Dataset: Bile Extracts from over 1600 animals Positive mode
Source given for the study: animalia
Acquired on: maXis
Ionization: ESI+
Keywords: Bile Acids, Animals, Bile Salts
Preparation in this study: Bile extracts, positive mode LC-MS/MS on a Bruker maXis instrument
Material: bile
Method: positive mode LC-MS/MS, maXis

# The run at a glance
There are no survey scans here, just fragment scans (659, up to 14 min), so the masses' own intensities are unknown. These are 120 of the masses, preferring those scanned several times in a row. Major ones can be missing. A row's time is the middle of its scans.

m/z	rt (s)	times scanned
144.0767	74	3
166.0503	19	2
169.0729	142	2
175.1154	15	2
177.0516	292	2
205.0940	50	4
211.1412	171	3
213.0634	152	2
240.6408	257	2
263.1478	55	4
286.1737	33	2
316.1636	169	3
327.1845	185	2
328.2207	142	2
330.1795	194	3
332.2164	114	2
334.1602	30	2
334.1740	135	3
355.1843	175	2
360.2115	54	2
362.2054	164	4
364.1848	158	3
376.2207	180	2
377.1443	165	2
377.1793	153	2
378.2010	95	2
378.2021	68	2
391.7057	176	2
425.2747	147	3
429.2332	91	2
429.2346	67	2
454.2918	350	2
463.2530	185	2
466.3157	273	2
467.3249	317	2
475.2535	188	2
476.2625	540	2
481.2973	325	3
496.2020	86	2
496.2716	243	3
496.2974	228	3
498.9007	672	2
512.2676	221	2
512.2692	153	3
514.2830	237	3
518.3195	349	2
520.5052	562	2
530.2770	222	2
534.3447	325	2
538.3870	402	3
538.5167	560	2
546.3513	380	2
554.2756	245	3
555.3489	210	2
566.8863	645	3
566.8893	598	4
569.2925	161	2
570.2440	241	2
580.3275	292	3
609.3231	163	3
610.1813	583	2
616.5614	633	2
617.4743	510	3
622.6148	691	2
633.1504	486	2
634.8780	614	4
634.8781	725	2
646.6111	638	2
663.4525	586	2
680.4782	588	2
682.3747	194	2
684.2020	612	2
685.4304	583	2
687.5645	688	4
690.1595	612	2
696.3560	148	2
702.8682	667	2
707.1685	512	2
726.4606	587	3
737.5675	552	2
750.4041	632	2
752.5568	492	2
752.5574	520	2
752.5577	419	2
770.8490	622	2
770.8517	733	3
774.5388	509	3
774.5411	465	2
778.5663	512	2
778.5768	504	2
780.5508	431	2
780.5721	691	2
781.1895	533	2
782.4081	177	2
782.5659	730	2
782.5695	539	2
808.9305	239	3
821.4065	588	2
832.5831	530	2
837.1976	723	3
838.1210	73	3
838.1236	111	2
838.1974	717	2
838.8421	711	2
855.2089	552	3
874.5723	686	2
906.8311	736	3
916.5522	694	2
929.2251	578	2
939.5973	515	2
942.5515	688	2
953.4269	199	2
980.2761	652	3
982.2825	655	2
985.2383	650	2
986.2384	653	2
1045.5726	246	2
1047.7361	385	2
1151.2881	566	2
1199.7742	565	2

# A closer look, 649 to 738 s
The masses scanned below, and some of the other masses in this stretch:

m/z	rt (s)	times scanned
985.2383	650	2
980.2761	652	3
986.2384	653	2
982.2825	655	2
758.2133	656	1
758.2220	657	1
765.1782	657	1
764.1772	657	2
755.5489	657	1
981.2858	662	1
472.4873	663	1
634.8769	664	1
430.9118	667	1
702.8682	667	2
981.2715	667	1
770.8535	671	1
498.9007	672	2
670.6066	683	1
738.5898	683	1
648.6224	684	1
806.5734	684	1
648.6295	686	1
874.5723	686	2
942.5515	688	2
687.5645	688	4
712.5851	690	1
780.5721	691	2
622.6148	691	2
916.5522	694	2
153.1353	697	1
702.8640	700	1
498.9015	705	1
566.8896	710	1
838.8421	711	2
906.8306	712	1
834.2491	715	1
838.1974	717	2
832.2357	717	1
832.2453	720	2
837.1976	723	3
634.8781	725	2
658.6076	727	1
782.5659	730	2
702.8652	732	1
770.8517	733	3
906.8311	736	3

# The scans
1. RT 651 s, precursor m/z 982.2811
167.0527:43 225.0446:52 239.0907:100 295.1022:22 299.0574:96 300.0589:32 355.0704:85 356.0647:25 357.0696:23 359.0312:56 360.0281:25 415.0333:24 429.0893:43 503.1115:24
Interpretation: Reads as siloxane background ion. Estimated probability 0.95.

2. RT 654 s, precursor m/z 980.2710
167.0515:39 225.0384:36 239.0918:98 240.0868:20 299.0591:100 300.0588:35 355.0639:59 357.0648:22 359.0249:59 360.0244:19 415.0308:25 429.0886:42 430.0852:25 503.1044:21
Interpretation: Reads as siloxane background ion. Estimated probability 0.95.

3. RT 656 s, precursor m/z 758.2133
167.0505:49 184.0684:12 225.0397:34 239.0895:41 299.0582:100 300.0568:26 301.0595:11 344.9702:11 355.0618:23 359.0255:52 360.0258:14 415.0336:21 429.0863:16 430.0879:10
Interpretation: Reads as siloxane background ion. Estimated probability 0.95.

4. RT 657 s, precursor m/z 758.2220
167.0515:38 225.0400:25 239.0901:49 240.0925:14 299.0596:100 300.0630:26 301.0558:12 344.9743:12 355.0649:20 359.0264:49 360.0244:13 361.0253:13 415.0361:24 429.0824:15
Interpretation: Reads as siloxane background ion. Estimated probability 0.95.

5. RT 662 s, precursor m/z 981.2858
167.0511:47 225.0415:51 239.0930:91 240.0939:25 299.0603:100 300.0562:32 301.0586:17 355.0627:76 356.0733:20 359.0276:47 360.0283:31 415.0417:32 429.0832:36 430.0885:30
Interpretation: Reads as siloxane background ion. Estimated probability 0.95.

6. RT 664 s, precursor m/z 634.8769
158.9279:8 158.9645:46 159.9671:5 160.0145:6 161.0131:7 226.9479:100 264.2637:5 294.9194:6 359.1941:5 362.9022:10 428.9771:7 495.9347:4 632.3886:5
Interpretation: Reads as salt cluster ion. This scan alone may not settle the call. Estimated probability 0.78.

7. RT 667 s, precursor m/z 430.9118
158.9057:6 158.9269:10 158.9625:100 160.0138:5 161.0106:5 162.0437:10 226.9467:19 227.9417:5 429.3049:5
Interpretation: Reads as salt cluster ion. Estimated probability 0.80.

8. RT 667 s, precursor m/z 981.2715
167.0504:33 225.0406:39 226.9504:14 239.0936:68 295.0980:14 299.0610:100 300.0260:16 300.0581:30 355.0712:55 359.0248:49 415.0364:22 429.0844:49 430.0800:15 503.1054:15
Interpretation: Reads as siloxane background ion. Estimated probability 0.95.

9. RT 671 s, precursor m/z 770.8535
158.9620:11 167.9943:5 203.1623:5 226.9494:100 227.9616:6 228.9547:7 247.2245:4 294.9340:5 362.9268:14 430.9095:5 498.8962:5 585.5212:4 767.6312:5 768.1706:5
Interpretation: Reads as salt cluster ion. Estimated probability 0.90.

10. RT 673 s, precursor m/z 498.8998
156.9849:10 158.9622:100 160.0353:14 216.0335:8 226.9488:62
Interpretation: Reads as salt cluster ion. This scan alone may not settle the call. Estimated probability 0.68.

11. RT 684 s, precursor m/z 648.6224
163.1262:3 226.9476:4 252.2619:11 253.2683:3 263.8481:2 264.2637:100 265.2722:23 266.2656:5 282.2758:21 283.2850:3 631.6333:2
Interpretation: Tentative composition C42H82NO3+. This scan alone may not settle the call. Much of the strong signal is not assigned to this ion.

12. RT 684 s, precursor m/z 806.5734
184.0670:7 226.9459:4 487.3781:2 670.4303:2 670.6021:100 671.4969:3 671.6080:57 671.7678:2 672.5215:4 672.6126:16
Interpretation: A weak lead: PC 38:6, C46H80NO8P, [M+H]+. This scan alone may not settle the call. Estimated probability 0.58.

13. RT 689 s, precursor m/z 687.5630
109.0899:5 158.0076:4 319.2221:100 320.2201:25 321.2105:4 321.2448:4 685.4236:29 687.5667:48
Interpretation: Likely the lipid CE 18:2;O (C45H76O3, [M+Na]+). Estimated probability 0.79.
Fragment ions: 319.2221 = C18H32NaO3+ | 321.2448 = C20H33O3+ | 687.5667 = C45H76NaO3+ precursor

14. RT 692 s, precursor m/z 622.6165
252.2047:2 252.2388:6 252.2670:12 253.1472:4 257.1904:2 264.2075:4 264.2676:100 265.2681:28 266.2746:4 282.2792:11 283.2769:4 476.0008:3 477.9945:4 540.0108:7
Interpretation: C40H80NO3+; most likely C40H79NO3 as [M+H]+. No structure assigned. Estimated probability 0.94. Likely class: Sphingolipids.
Fragment ions: 252.2670 = C17H34N+ | 264.2676 = C18H34N+ | 282.2792 = C18H36NO+

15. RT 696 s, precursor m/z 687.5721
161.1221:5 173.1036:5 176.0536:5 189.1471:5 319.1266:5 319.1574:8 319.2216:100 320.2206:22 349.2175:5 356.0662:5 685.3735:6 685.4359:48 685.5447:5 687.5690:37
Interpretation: Likely the lipid CE 18:2;O (C45H76O3, [M+Na]+). Estimated probability 0.77.
Fragment ions: 189.1471 = C10H21O3+ | 319.2216 = C18H32NaO3+ | 687.5690 = C45H76NaO3+ precursor

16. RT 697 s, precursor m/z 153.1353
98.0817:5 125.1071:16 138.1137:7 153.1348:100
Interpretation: Tentative composition C7H18N2Na+. This scan alone may not settle the call.

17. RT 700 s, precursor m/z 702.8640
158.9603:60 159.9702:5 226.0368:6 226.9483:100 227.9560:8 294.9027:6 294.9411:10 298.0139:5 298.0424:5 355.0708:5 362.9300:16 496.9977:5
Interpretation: Reads as salt cluster ion. This scan alone may not settle the call. Estimated probability 0.57.

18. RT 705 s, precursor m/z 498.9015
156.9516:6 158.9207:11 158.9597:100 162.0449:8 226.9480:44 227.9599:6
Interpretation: Reads as salt cluster ion. Estimated probability 0.80.

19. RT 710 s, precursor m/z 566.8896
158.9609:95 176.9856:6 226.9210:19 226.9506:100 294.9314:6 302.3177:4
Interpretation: Reads as salt cluster ion. Estimated probability 0.86.

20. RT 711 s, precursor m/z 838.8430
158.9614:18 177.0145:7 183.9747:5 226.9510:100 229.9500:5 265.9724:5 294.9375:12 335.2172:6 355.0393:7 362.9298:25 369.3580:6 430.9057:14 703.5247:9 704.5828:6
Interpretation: Reads as salt cluster ion. This scan alone may not settle the call. Estimated probability 0.72.

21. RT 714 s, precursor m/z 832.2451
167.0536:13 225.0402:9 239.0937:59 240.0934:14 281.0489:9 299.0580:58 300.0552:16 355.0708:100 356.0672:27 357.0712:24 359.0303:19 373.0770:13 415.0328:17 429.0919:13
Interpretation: Reads as siloxane background ion. Estimated probability 0.95.

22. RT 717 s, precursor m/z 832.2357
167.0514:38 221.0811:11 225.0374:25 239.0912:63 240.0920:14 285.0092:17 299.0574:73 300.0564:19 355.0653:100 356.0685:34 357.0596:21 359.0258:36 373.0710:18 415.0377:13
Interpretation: Reads as siloxane background ion. Estimated probability 0.95.

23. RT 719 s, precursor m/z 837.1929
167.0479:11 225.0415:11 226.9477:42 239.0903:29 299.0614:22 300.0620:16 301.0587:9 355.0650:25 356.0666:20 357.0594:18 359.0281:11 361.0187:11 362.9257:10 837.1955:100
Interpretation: Reads as siloxane background ion. Estimated probability 0.95.

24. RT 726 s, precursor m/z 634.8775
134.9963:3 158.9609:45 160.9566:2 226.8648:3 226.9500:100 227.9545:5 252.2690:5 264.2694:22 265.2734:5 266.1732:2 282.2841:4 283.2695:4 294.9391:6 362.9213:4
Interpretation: Reads as salt cluster ion. Estimated probability 0.80.

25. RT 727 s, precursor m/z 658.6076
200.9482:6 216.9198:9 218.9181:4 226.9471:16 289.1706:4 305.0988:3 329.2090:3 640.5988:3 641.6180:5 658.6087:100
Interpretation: Tentative composition C43H80NO3+. This scan alone may not settle the call.

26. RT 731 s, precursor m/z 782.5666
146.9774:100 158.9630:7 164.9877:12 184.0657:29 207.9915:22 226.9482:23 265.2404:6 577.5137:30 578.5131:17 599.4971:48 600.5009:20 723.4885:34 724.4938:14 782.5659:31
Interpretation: Tentative composition C42H82NNaO8P+. Estimated probability 0.76.
Fragment ions: 723.4885 = C39H73NaO8P+ | 782.5659 = C42H82NNaO8P+ precursor

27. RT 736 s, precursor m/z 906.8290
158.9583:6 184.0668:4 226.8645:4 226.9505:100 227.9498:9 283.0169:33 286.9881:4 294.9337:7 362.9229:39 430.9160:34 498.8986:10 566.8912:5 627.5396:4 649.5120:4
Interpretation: Reads as salt cluster ion. Estimated probability 0.90.

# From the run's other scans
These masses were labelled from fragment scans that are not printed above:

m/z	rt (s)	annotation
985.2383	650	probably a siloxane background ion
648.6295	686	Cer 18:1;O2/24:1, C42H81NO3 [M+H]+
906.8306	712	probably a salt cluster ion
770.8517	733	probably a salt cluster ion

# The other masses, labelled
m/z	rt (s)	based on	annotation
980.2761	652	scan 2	probably a siloxane background ion
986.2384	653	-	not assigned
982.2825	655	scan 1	probably a siloxane background ion
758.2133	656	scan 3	probably a siloxane background ion
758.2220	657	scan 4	probably a siloxane background ion
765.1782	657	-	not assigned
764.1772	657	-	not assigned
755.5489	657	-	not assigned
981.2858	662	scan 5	probably a siloxane background ion
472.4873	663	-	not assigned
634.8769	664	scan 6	probably a salt cluster ion
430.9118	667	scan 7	probably a salt cluster ion
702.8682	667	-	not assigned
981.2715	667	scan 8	probably a siloxane background ion
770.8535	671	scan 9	probably a salt cluster ion
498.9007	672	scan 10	probably a salt cluster ion
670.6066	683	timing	probably [M+Na]+ of the molecule that gives 648.6295 (Cer 18:1;O2/24:1)
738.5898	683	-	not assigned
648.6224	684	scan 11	tentatively C42H82NO3+ (the spectrum may be mixed)
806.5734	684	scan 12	tentatively PC 38:6, C46H80NO8P [M+H]+
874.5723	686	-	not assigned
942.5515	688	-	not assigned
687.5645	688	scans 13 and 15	likely CE 18:2;O, C45H76O3 [M+Na]+
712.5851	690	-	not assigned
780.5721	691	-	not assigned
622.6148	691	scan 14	probably C40H79NO3 [M+H]+
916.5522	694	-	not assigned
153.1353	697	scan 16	tentatively C7H18N2Na+
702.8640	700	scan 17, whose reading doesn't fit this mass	not assigned
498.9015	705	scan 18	probably a salt cluster ion
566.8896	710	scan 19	probably a salt cluster ion
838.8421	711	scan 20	probably a salt cluster ion
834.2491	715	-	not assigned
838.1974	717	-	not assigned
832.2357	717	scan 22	probably a siloxane background ion
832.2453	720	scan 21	probably a siloxane background ion
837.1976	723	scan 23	probably a siloxane background ion
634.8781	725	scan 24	probably a salt cluster ion
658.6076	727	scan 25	tentatively C43H80NO3+
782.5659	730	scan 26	tentatively C42H82NNaO8P+
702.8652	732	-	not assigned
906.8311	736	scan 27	probably a salt cluster ion

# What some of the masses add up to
- At 686 s, 2 masses probably come from one molecule, Cer 18:1;O2/24:1 (C42H81NO3): 648.6295 [M+H]+ and 670.6066 [M+Na]+.